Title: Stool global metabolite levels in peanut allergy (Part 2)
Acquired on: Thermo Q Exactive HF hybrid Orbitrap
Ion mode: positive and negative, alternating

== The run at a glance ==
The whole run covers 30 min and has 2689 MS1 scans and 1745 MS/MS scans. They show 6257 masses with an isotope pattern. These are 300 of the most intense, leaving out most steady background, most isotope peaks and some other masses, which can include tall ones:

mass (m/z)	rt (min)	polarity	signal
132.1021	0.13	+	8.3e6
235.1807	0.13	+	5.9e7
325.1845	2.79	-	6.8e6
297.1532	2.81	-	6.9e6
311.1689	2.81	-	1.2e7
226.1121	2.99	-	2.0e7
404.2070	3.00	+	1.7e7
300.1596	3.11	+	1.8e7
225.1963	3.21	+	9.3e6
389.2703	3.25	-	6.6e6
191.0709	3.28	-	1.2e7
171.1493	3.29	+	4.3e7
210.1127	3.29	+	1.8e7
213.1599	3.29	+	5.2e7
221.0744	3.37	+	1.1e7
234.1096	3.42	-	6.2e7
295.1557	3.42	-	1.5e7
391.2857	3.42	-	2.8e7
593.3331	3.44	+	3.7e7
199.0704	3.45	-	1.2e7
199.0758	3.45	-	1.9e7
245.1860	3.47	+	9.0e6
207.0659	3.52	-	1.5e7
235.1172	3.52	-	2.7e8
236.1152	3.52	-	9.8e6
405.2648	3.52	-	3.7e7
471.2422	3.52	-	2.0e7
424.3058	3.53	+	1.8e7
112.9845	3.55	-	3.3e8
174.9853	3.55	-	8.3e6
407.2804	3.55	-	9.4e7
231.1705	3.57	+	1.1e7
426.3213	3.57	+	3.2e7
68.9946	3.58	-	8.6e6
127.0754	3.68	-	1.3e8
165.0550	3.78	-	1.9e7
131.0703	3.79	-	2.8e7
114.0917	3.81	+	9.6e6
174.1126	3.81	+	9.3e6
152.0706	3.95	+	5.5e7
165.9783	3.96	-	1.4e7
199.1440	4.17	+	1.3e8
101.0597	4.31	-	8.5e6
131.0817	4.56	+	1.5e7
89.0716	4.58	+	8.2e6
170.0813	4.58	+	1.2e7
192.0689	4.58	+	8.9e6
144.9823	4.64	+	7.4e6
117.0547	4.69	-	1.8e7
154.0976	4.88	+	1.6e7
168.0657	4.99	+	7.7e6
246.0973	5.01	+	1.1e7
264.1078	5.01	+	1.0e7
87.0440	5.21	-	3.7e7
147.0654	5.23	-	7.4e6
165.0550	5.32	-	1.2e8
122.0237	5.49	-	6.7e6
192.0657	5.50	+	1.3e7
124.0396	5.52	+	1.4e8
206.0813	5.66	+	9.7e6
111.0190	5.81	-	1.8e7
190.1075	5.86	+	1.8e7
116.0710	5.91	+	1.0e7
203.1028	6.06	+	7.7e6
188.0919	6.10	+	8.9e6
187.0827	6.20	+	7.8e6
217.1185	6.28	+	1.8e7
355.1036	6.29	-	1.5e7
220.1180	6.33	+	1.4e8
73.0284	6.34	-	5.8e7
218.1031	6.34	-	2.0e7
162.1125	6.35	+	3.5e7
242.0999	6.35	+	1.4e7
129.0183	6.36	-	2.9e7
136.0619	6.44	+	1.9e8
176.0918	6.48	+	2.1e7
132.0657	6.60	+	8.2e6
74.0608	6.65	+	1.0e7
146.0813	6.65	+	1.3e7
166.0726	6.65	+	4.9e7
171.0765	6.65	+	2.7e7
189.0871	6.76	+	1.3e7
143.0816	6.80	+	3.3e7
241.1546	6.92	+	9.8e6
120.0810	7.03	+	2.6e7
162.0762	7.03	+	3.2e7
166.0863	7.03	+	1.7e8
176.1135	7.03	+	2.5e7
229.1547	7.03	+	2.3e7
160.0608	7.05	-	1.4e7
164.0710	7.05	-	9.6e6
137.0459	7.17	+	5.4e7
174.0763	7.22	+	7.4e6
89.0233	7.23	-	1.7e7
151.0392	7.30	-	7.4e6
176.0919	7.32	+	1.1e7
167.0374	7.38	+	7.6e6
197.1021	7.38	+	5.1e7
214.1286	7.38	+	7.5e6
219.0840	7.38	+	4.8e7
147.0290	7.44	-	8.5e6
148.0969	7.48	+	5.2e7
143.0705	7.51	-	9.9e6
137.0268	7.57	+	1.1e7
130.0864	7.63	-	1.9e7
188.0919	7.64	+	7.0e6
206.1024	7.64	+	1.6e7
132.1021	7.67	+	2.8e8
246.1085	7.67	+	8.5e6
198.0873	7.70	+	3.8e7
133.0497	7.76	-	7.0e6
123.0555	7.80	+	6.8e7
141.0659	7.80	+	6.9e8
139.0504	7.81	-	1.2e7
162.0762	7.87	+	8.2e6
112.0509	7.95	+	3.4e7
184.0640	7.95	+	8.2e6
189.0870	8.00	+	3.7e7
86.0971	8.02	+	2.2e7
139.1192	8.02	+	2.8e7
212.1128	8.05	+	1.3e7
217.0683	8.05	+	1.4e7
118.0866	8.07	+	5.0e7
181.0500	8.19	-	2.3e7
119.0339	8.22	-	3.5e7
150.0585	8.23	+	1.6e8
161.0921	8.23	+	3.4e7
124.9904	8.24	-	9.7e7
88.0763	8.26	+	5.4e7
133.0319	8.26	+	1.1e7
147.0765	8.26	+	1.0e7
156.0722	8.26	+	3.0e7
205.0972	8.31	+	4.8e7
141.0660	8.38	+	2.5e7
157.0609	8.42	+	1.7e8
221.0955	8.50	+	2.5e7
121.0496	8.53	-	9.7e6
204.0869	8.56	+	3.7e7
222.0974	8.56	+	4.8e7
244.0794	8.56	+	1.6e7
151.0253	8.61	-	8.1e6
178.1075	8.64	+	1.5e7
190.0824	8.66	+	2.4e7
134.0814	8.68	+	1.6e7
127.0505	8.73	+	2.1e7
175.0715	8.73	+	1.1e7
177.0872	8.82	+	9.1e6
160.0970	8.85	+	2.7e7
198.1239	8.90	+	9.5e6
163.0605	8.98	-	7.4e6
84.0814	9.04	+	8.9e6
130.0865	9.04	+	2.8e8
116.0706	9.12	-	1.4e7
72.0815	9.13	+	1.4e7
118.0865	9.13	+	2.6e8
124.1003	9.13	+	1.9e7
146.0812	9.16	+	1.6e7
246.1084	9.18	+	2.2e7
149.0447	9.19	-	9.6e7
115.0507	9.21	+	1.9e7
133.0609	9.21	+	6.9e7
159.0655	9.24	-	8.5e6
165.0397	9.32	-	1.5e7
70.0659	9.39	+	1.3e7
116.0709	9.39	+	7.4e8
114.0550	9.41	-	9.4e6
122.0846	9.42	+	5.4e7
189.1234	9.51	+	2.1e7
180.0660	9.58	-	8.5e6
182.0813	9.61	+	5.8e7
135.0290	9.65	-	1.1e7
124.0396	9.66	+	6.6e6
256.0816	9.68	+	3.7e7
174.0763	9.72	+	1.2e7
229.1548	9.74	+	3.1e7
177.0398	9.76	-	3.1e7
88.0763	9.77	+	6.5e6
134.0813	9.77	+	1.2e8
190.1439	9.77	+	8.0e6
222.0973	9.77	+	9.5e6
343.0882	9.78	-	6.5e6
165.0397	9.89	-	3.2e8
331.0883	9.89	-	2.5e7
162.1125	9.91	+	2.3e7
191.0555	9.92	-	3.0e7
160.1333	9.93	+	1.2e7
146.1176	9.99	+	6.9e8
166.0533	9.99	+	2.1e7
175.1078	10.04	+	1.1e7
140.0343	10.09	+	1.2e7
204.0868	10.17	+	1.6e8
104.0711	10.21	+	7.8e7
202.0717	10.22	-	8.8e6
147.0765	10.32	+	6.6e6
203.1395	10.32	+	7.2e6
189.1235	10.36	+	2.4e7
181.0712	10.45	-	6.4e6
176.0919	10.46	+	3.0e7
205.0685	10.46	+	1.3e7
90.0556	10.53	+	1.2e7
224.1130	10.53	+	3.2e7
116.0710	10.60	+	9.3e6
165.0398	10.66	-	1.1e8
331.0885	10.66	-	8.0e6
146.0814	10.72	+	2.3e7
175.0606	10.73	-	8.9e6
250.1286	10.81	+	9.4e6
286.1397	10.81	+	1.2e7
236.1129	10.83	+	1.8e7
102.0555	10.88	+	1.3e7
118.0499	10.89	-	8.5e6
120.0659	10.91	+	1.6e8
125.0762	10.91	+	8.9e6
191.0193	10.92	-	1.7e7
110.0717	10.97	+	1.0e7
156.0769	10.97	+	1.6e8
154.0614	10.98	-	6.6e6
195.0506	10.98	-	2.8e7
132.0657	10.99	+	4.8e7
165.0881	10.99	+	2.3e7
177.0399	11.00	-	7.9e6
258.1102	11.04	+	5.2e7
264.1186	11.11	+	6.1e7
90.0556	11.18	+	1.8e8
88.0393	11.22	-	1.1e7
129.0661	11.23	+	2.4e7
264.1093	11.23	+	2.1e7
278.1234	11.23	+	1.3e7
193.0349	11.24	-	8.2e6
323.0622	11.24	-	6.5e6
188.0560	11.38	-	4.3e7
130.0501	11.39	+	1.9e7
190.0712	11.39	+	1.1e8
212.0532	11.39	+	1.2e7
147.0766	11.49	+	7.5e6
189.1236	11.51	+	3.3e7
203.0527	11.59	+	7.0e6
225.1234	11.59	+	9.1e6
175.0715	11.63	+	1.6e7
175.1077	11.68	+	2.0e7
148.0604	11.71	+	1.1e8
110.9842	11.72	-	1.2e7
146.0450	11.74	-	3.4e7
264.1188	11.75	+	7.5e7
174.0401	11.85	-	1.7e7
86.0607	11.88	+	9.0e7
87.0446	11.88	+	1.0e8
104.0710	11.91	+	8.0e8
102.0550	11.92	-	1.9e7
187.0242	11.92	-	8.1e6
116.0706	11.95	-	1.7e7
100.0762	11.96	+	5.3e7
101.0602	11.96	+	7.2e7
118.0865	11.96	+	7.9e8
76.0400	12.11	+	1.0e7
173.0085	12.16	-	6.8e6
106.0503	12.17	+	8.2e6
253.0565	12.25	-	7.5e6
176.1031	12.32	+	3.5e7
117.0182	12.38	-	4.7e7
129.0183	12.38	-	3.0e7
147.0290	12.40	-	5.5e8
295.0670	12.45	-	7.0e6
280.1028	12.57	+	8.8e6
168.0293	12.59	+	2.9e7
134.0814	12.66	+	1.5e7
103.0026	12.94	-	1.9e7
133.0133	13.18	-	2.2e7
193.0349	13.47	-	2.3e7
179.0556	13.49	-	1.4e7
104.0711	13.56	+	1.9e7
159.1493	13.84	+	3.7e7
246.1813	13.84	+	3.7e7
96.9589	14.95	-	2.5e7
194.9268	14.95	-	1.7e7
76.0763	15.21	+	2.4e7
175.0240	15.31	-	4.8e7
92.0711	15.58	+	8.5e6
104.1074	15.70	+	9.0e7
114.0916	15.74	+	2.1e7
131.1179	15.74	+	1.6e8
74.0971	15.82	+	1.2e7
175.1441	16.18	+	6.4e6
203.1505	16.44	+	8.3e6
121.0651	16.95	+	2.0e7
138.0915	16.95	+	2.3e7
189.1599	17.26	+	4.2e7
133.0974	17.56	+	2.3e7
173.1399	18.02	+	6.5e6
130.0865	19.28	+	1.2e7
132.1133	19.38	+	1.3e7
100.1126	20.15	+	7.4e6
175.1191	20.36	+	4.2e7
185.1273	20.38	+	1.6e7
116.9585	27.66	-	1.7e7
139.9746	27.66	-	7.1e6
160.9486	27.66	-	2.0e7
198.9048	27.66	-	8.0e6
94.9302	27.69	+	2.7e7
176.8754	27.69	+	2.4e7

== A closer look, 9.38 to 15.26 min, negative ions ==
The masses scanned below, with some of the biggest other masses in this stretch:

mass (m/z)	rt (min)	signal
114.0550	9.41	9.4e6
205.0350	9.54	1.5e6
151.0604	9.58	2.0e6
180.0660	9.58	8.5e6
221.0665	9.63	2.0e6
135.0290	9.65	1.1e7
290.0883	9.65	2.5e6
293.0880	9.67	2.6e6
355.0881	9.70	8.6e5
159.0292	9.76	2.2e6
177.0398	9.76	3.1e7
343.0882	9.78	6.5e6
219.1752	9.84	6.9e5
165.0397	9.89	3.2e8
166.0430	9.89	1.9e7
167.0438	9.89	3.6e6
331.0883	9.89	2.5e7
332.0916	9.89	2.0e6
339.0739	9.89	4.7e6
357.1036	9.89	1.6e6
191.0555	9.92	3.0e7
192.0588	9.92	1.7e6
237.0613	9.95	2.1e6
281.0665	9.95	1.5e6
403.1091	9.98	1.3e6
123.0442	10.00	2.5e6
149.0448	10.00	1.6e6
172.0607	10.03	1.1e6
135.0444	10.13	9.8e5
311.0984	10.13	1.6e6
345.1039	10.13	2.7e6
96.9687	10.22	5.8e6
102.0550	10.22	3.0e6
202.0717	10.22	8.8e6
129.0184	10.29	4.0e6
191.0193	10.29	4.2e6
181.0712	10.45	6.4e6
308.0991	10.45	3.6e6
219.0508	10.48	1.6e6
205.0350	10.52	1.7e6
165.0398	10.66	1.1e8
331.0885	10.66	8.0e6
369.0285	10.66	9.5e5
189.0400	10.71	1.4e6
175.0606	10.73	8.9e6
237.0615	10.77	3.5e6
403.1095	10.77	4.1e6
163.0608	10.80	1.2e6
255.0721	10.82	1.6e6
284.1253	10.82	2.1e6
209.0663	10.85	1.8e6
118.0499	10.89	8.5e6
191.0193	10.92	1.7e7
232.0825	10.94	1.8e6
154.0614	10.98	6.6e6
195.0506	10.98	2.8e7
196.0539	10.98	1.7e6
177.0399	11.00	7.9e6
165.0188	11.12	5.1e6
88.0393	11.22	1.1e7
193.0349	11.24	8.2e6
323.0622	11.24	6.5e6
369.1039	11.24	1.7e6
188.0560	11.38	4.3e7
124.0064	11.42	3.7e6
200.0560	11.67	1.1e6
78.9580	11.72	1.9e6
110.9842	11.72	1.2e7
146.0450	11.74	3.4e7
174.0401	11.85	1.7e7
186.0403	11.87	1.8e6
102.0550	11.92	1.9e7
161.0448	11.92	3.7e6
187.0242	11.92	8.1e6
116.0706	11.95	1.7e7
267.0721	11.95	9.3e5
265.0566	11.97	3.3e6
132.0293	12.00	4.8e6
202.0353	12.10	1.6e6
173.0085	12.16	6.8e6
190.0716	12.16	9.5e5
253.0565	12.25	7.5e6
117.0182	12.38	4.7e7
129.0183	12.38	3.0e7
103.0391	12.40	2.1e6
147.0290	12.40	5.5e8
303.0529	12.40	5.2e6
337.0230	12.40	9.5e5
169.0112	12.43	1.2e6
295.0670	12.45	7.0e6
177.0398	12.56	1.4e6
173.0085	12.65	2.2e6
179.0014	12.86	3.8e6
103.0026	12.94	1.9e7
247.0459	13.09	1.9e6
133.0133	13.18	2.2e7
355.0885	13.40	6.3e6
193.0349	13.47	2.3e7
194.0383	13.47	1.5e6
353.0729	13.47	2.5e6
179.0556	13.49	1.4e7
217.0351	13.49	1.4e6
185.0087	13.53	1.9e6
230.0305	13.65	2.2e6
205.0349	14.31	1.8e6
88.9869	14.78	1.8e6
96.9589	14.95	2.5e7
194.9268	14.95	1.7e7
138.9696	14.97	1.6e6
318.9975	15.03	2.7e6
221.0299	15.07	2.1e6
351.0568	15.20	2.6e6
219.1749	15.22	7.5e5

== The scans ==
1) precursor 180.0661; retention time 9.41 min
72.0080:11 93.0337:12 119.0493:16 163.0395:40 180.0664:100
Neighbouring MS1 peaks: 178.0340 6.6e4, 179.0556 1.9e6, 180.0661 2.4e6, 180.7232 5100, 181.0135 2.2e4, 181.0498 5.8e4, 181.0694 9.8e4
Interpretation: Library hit: Tyrosine; C9H11NO3; [M-H]-; C(c1ccc(O)cc1)C(N)C(=O)O. Class: Organic acids and derivatives / Carboxylic acids and derivatives.
Assigned peaks:
- 180.0664: precursor
- 163.0395: C9H7O3-

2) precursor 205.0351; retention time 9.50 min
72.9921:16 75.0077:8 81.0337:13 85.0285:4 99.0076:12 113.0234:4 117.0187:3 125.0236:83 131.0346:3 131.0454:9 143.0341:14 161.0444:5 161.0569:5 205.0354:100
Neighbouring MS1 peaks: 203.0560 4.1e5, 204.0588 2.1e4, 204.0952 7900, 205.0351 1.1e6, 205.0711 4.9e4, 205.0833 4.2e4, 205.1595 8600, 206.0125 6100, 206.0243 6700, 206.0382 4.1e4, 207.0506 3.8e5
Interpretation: Composition C7H9O7-; not identified further. This ion alone may not settle the call.
Assigned peaks:
- 205.0354: precursor
- 143.0341: C6H7O4-
- 125.0236: C6H5O3-
- 81.0337: C5H5O-

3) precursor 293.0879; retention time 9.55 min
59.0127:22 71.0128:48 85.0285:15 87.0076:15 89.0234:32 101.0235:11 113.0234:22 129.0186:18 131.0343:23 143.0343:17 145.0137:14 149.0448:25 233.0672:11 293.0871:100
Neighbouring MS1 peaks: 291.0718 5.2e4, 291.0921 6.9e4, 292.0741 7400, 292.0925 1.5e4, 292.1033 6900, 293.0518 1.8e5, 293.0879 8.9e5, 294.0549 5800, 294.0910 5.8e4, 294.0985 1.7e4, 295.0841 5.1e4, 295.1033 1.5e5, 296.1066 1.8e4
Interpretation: Ion formula probably C11H17O9-. The call may need more than this one scan.

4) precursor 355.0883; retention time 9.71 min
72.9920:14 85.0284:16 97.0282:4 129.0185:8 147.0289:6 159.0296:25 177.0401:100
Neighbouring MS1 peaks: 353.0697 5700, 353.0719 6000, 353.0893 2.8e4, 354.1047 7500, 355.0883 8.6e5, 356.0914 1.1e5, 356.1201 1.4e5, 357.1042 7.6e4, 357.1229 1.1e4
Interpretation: Composition C12H19O12-; not identified further.
Assigned peaks:
- 177.0401: C6H9O6-
- 159.0296: C6H7O5-

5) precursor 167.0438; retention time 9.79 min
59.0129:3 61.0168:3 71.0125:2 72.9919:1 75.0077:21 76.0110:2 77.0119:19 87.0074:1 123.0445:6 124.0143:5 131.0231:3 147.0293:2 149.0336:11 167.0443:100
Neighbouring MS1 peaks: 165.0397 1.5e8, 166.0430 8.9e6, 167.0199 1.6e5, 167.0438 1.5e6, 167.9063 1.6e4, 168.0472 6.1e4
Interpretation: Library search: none. No formula scored well. Mass differences fit H2O to 149.0336, 2 H2O to 131.0231.

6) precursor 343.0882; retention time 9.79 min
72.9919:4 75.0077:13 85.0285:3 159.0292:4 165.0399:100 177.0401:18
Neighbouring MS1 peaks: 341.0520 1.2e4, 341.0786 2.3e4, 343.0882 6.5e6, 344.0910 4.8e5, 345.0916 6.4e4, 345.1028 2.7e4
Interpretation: C11H19O12-; most likely C11H20O12 as [M-H]-. No structure assigned.
Assigned peaks:
- 177.0401: C6H9O6-
- 165.0399: C5H9O6-
- 159.0292: C6H7O5-
Structure candidates for C11H20O12 [M-H]-, most likely first:
- O=C(OC(=O)C(O)C(O)C(O)C(O)CO)C(O)C(O)C(O)CO (in silico) (0.04)
- O=C(OC(C(=O)O)C(O)C(O)CO)C(O)C(O)C(O)C(O)CO (in silico) (0.04)
- O=C(OC(C(=O)O)C(O)C(O)C(O)CO)C(O)C(O)C(O)CO (in silico) (0.03)
- other (0.89)

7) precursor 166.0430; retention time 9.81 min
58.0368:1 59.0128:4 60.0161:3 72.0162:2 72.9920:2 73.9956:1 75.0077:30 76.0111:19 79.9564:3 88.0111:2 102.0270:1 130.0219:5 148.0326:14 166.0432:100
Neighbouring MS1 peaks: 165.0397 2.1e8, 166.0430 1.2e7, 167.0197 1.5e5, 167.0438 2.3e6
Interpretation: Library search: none. No formula scored well. Mass differences fit H2O to 148.0326, 2 H2O to 130.0219.

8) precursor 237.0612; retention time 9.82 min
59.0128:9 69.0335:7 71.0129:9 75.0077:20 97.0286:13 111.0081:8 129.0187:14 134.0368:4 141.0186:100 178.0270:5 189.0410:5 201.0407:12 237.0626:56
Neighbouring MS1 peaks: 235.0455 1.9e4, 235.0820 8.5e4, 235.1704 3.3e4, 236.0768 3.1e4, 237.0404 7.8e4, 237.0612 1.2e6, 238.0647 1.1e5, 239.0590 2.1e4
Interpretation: Composition C8H13O8-; not identified further. Class: Organooxygen compounds. This ion alone may not settle the call.
Assigned peaks:
- 237.0626: precursor
- 201.0407: C8H9O6-
- 189.0410: C7H9O6-
- 141.0186: C6H5O4-
- 129.0187: C5H5O4-
- 111.0081: C5H3O3-

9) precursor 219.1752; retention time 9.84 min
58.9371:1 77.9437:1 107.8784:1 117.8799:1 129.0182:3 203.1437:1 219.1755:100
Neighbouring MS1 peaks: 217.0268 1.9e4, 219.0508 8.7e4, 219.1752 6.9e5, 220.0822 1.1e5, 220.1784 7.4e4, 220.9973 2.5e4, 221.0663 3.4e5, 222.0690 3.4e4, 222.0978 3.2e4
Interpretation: Ion formula probably C15H23O-. This scan alone may not settle the call.

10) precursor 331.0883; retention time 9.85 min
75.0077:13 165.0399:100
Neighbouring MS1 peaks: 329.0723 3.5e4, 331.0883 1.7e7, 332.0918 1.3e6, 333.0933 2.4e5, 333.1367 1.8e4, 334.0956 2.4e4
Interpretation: Composition C10H19O12-; not identified further. Class: Organooxygen compounds. This ion alone may not settle the call.
Assigned peaks:
- 165.0399: C5H9O6-

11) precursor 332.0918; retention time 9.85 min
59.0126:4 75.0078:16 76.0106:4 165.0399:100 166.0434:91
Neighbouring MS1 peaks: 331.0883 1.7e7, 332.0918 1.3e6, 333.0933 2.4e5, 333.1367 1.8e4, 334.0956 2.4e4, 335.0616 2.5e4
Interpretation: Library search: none. Tentative formulas, best first: C12H18N3O6S-, score 0.27.

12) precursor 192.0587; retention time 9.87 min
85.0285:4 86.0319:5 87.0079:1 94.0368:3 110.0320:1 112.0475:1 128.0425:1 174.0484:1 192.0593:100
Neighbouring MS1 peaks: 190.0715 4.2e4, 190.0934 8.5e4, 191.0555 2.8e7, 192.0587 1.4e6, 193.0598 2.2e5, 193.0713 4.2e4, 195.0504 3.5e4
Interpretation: Ion formula probably C7H11O6-. What was isolated is the M+1 isotope of that ion.

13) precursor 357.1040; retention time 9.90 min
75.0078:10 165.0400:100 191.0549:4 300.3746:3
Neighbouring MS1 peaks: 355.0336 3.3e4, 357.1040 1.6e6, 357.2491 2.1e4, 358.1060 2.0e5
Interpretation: Composition C12H21O12-; not identified further.
Assigned peaks:
- 165.0400: C5H9O6-

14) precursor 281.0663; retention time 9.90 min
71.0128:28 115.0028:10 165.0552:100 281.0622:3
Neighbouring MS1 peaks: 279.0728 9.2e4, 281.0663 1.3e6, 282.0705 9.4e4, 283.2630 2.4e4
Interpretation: C13H13O7-; most likely C13H14O7 as [M-H]-. No structure assigned.
Assigned peaks:
- 165.0552: C9H9O3-

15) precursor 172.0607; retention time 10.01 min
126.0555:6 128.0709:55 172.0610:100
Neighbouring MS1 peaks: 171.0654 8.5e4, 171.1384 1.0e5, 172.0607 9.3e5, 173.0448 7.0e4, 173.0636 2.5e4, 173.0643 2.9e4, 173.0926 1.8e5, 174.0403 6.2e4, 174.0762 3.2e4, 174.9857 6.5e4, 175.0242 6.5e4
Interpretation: Composition C7H10NO4-; not identified further. Class: Carboxylic acids and derivatives. This scan alone may not settle the call.
Assigned peaks:
- 172.0610: precursor
- 128.0709: C6H10NO2-
- 126.0555: C6H8NO2-

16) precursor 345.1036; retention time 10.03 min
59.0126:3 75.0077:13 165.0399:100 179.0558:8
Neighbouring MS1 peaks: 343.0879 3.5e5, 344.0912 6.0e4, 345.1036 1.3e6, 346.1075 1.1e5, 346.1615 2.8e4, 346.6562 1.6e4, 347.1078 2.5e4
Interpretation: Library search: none. Tentative formulas, best first: C12H17N4O8-, score 0.09. Mass differences fit C6H12O6 to 165.0399.

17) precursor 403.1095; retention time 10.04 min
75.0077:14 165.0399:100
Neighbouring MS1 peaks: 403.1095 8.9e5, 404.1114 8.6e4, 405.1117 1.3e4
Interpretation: Composition C13H23O14-; not identified further. This ion alone may not settle the call.
Assigned peaks:
- 165.0399: C5H9O6-

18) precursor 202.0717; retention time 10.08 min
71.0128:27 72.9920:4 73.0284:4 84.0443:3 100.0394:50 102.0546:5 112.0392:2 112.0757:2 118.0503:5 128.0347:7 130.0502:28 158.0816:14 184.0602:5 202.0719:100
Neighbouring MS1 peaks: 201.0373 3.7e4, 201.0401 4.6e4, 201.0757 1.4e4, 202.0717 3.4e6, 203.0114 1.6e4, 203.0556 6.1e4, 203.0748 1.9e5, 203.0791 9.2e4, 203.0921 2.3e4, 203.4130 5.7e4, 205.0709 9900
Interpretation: Composition C8H12NO5-; not identified further. This scan alone may not settle the call.

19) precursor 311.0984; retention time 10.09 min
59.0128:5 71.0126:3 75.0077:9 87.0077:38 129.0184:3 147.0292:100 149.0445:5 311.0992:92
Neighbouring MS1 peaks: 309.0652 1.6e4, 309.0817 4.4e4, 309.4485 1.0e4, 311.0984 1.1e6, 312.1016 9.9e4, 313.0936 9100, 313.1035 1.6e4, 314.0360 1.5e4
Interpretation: Composition C11H19O10-; not identified further. This ion alone may not settle the call.
Assigned peaks:
- 311.0992: precursor
- 147.0292: C5H7O5-

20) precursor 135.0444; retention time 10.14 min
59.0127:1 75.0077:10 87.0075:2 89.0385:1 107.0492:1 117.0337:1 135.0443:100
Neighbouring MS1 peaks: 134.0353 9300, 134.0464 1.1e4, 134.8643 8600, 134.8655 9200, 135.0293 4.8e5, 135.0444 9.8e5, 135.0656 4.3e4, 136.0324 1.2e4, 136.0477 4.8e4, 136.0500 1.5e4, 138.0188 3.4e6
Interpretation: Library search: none. No formula scored well. Mass differences fit CO to 107.0492, CH2O2 to 89.0385.

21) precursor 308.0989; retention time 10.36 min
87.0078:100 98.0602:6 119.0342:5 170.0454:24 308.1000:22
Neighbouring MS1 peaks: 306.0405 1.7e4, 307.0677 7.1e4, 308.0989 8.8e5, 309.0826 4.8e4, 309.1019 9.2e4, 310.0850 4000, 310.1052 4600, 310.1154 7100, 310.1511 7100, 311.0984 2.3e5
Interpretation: Ion formula probably C11H18NO9-. This ion alone may not settle the call.

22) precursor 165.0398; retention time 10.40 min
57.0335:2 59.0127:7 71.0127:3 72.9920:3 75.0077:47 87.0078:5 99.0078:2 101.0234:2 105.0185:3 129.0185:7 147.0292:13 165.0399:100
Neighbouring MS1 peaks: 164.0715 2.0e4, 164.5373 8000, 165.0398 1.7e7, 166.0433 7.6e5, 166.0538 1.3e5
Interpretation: Composition C5H9O6-; not identified further. This scan alone may not settle the call.

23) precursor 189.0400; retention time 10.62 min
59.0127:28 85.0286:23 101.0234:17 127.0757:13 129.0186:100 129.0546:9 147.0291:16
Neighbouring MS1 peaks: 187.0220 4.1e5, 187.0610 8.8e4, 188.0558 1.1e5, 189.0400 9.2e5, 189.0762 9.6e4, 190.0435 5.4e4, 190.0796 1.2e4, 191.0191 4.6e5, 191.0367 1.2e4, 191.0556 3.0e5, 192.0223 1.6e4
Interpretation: Ion formula probably C7H9O6-.
Assigned peaks:
- 147.0291: C5H7O5-
- 129.0186: C5H5O4-

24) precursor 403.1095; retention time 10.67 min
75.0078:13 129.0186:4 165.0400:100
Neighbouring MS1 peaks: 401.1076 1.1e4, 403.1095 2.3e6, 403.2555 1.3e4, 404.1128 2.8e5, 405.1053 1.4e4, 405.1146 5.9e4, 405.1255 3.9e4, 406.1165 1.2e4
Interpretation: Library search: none. Tentative formulas, best first: C14H19N4O10-, score 0.10.

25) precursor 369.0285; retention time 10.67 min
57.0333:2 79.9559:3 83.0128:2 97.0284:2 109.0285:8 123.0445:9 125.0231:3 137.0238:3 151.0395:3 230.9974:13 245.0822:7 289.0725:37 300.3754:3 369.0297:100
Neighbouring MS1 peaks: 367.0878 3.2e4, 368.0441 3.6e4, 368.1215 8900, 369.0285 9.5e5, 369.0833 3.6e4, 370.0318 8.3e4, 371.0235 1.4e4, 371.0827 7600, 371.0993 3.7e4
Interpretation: Tentatively Catechin 3'-sulfate, O=S(=O)(O)Oc1cc(C2Oc3cc(O)cc(O)c3CC2O)ccc1O or a related isomer (C15H14O9S, [M-H]-). Class: Flavonoids.
Assigned peaks:
- 369.0297: precursor
- 289.0725: C15H13O6-
- 245.0822: C14H13O4-
- 230.9974: C8H7O6S-
- 151.0395: C8H7O3-
- 137.0238: C7H5O3-
- 123.0445: C7H7O2-

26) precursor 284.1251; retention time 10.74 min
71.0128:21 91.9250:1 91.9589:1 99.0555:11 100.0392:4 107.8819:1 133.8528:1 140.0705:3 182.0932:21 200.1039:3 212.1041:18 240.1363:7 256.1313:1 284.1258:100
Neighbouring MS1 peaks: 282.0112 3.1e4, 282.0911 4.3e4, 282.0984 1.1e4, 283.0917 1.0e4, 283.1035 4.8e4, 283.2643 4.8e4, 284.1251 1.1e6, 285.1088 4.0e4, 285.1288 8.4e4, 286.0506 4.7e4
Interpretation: C12H18N3O5-; most likely C12H19N3O5 as [M-H]-. No structure assigned.
Assigned peaks:
- 284.1258: precursor
- 256.1313: C11H18N3O4-
- 240.1363: C11H18N3O3-
- 212.1041: C9H14N3O3-
- 200.1039: C8H14N3O3-
- 182.0932: C8H12N3O2-

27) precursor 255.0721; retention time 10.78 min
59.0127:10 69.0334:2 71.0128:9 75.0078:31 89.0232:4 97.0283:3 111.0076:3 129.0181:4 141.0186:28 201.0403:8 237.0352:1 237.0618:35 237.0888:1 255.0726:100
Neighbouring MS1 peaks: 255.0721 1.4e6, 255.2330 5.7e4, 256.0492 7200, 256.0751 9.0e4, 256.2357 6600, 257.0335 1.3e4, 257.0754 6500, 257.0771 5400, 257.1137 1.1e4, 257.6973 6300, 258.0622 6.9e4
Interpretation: Composition C8H15O9-; not identified further.
Assigned peaks:
- 255.0726: precursor
- 237.0618: C8H13O8-
- 201.0403: C8H9O6-
- 141.0186: C6H5O4-

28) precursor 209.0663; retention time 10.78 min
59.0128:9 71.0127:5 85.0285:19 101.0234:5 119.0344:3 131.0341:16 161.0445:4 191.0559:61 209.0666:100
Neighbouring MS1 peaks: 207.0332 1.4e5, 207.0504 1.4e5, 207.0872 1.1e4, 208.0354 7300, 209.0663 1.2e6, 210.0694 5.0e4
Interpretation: Composition C7H13O7-; not identified further.
Assigned peaks:
- 209.0666: precursor
- 191.0559: C7H11O6-
- 119.0344: C4H7O4-

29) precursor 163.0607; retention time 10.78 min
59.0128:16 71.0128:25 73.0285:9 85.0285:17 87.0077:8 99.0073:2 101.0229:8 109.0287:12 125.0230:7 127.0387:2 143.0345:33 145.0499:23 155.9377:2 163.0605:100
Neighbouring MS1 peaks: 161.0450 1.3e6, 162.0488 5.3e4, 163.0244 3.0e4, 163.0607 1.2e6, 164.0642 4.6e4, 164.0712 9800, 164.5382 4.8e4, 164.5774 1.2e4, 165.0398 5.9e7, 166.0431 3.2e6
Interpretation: Composition C6H11O5-; not identified further.

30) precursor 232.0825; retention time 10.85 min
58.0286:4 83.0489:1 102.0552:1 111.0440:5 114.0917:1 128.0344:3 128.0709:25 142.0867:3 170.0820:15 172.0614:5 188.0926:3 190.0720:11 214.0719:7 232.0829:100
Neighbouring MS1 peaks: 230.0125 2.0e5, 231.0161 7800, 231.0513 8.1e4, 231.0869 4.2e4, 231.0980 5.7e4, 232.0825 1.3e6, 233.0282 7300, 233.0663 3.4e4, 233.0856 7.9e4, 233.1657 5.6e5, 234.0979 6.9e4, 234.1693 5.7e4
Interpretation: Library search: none. No formula scored well. Mass differences fit H2O to 214.0719, C2H2O to 190.0720, CO2 to 188.0926, C2H4O2 to 172.0614.

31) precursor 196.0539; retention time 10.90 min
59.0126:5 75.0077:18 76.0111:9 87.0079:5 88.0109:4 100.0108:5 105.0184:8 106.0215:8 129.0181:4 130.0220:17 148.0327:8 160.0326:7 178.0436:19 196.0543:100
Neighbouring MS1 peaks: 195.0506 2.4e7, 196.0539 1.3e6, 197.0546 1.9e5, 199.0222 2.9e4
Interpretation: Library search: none. No formula scored well. Mass differences fit H2O to 178.0436, 2 H2O to 160.0326.

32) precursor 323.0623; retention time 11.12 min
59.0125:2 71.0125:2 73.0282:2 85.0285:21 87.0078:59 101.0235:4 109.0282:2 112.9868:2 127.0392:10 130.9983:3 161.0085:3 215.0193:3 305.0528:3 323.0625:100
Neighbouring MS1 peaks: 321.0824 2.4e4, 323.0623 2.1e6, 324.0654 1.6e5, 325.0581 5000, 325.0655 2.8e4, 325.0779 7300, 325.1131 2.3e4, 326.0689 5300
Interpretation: Ion formula probably C11H15O11-. The call may need more than this one scan.

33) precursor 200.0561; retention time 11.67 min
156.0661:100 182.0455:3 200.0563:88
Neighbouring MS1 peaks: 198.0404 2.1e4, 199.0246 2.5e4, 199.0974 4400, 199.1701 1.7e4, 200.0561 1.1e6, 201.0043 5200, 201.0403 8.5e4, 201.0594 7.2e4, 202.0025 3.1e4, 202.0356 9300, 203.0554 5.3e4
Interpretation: Ion formula probably C8H10NO5-.
Assigned peaks:
- 200.0563: precursor
- 156.0661: C7H10NO3-

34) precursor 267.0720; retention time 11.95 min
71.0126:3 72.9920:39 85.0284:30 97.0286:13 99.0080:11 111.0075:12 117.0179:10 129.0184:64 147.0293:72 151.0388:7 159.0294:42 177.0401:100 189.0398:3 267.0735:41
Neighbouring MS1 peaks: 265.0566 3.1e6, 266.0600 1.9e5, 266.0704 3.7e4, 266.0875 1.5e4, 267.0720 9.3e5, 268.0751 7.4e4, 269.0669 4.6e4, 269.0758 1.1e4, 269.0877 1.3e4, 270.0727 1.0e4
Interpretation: C9H15O9-; most likely C9H16O9 as [M-H]-. No structure assigned.
Assigned peaks:
- 267.0735: precursor
- 177.0401: C6H9O6-
- 159.0294: C6H7O5-
- 147.0293: C5H7O5-
- 99.0080: C4H3O3-
- 97.0286: C5H5O2-
Structure candidates for C9H16O9 [M-H]-, most likely first:
- O=C(O)C(O)CC(O)C(O)C(O)C(O)C(=O)CO (in silico) (0.06)
- O=C(O)C(CO)C1(O)OC(CO)C(O)C(O)C1O (0.04)
- CC(O)(C(=O)O)C1(O)OC(CO)C(O)C(O)C1O (0.04)
- other (0.86)

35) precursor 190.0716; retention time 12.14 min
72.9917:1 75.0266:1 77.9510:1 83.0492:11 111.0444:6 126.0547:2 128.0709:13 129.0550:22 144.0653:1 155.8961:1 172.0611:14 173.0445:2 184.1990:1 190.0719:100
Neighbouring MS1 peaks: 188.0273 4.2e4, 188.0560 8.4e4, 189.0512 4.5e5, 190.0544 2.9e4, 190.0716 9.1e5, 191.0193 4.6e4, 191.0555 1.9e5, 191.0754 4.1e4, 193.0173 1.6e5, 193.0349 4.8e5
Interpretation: Composition C7H12NO5-; not identified further. Class: Carboxylic acids and derivatives.
Assigned peaks:
- 190.0719: precursor
- 172.0611: C7H10NO4-
- 129.0550: C6H9O3-
- 128.0709: C6H10NO2-
- 111.0444: C6H7O2-

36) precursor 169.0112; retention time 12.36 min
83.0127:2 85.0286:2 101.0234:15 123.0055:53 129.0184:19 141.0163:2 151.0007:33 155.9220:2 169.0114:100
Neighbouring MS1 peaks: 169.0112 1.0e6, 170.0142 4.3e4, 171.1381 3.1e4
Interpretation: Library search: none. No formula scored well. Mass differences fit H2O to 151.0007, CH2O2 to 123.0055.

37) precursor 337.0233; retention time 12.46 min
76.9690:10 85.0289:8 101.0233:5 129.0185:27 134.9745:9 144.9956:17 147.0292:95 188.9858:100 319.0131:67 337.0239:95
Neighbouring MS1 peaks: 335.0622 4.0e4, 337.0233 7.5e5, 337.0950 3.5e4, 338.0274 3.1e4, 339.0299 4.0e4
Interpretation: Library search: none. No formula scored well. Mass differences fit H2O to 319.0131. Fragments with one fitting formula: 85.0289 C4H5O2-.

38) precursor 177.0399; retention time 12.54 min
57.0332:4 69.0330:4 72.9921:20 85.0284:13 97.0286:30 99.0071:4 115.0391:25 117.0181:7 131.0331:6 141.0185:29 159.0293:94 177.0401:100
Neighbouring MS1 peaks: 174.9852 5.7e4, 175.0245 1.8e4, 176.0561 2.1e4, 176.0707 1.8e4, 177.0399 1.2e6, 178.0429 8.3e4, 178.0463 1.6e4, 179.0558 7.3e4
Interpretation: Ion formula probably C6H9O6-. The call may need more than this one scan.
Assigned peaks:
- 177.0401: precursor
- 159.0293: C6H7O5-
- 141.0185: C6H5O4-

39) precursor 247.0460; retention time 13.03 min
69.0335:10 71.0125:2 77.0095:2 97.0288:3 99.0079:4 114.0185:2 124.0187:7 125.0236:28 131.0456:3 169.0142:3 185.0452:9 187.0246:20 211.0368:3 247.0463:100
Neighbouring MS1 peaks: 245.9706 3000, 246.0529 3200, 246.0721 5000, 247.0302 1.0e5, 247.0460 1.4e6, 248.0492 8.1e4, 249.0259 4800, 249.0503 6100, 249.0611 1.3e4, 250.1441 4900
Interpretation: Ion formula probably C9H11O8-.
Assigned peaks:
- 247.0463: precursor
- 187.0246: C7H7O6-
- 185.0452: C8H9O5-
- 169.0142: C7H5O5-
- 125.0236: C6H5O3-
- 97.0288: C5H5O2-

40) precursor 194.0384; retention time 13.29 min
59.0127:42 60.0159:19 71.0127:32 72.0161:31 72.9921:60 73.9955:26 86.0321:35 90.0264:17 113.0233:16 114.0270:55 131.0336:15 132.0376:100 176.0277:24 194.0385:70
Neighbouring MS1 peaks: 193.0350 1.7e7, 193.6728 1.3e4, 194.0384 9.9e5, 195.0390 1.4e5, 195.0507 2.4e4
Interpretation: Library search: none. No formula scored well. Mass differences fit H2O to 176.0277.

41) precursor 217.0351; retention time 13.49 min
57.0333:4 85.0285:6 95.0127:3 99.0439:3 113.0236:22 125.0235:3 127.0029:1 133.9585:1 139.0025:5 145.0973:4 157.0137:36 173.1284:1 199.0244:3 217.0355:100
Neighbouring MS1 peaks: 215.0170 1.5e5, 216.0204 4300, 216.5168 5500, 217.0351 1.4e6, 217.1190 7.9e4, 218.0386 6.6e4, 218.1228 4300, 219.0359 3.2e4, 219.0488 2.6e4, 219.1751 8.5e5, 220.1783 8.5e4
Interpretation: Composition C8H9O7-; not identified further.
Assigned peaks:
- 217.0355: precursor
- 199.0244: C8H7O6-
- 157.0137: C6H5O5-
- 113.0236: C5H5O3-

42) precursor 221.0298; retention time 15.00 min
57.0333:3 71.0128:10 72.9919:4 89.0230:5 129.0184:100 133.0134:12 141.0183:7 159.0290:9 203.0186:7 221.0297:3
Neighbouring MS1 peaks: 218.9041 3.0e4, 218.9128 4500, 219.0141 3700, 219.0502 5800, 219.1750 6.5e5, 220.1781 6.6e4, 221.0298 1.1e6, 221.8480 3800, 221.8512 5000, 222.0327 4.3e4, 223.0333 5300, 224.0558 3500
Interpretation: Ion formula probably C7H9O8-. This ion alone may not settle the call.

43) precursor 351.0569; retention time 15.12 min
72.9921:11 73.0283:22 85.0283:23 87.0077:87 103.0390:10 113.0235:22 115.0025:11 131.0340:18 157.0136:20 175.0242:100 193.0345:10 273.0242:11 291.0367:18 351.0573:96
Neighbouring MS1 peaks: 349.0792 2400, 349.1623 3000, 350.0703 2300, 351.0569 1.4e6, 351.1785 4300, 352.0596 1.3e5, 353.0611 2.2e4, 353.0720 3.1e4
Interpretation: Composition C12H15O12-; not identified further. This ion alone may not settle the call.

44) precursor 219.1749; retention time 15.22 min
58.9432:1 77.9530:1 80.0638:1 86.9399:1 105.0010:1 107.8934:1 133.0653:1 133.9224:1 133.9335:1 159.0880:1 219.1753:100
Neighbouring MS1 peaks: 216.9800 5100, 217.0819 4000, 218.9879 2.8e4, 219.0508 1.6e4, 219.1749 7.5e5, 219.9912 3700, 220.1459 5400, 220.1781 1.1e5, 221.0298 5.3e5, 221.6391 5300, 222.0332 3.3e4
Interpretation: Ion formula probably C15H23O-. This scan alone may not settle the call.

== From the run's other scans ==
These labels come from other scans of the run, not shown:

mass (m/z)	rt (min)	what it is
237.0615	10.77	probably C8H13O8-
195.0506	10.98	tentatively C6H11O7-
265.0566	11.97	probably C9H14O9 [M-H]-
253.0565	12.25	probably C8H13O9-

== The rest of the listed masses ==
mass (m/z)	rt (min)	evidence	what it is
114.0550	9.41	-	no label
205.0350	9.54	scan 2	probably C7H9O7-
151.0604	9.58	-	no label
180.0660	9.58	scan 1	putatively Tyrosine, C9H11NO3 [M-H]-
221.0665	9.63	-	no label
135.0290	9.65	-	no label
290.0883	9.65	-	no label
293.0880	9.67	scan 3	tentatively C11H17O9-
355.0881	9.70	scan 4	C12H19O12-
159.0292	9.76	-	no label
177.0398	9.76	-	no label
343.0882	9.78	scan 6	probably C11H20O12 [M-H]-
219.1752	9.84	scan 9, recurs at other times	tentatively C15H23O- (perhaps background, or a peak's tail)
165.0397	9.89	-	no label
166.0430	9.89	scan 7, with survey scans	probably an isotope peak of 165.0397
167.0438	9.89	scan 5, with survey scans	probably an isotope peak of 165.0397
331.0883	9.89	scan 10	probably C10H19O12-
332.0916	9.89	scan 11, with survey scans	probably an isotope peak of 331.0883
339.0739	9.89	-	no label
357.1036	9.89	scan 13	C12H21O12-
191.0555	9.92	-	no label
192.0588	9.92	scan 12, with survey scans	probably an isotope peak of 191.0555
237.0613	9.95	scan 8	probably C8H13O8-
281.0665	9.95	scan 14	probably C13H14O7 [M-H]-
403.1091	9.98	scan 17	probably C13H23O14-
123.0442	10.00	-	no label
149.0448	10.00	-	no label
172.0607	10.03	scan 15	probably C7H10NO4-
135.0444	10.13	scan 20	no label
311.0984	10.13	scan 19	probably C11H19O10-
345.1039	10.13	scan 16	no label
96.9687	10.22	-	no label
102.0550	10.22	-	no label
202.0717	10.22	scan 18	probably C8H12NO5-
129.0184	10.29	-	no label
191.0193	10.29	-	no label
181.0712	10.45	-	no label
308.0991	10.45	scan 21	tentatively C11H18NO9-
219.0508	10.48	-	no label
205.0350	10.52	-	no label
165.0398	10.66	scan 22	probably C5H9O6-
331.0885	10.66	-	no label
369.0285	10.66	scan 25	tentatively Catechin 3'-sulfate or an isomer, C15H14O9S [M-H]-
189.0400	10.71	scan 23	tentatively C7H9O6-
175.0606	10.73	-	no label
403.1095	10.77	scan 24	no label
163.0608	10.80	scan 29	probably C6H11O5-
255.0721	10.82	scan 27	C8H15O9-
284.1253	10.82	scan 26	probably C12H19N3O5 [M-H]-
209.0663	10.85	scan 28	C7H13O7-
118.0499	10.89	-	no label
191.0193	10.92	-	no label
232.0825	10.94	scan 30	no label
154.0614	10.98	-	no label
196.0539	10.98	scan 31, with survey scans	probably an isotope peak of 195.0506
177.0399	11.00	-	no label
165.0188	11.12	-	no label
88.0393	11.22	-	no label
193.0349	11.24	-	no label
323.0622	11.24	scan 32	tentatively C11H15O11-
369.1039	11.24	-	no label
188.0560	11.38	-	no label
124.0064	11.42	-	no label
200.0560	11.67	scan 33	tentatively C8H10NO5-
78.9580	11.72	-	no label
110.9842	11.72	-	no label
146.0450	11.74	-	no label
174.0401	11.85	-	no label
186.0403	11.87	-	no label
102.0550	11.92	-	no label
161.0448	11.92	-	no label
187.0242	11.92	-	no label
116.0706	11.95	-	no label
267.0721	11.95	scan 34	probably C9H16O9 [M-H]-
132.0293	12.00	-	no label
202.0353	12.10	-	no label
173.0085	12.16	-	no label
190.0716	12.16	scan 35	C7H12NO5-
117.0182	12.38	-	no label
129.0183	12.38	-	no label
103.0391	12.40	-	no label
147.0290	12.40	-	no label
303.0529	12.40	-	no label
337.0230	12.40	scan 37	no label
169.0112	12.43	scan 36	no label
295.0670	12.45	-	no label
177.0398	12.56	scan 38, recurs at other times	tentatively C6H9O6- (perhaps background, or a peak's tail)
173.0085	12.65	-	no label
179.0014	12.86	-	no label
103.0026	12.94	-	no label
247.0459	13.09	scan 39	tentatively C9H11O8-
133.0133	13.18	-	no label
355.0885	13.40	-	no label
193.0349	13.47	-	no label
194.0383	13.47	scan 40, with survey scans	probably an isotope peak of 193.0349
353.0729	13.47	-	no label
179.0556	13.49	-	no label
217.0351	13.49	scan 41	C8H9O7-
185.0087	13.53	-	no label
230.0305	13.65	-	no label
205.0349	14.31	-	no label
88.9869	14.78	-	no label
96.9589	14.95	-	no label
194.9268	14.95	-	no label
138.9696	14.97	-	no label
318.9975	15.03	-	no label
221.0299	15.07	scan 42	tentatively C7H9O8-
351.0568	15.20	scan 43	probably C12H15O12-
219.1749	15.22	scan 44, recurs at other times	tentatively C15H23O- (perhaps background, or a peak's tail)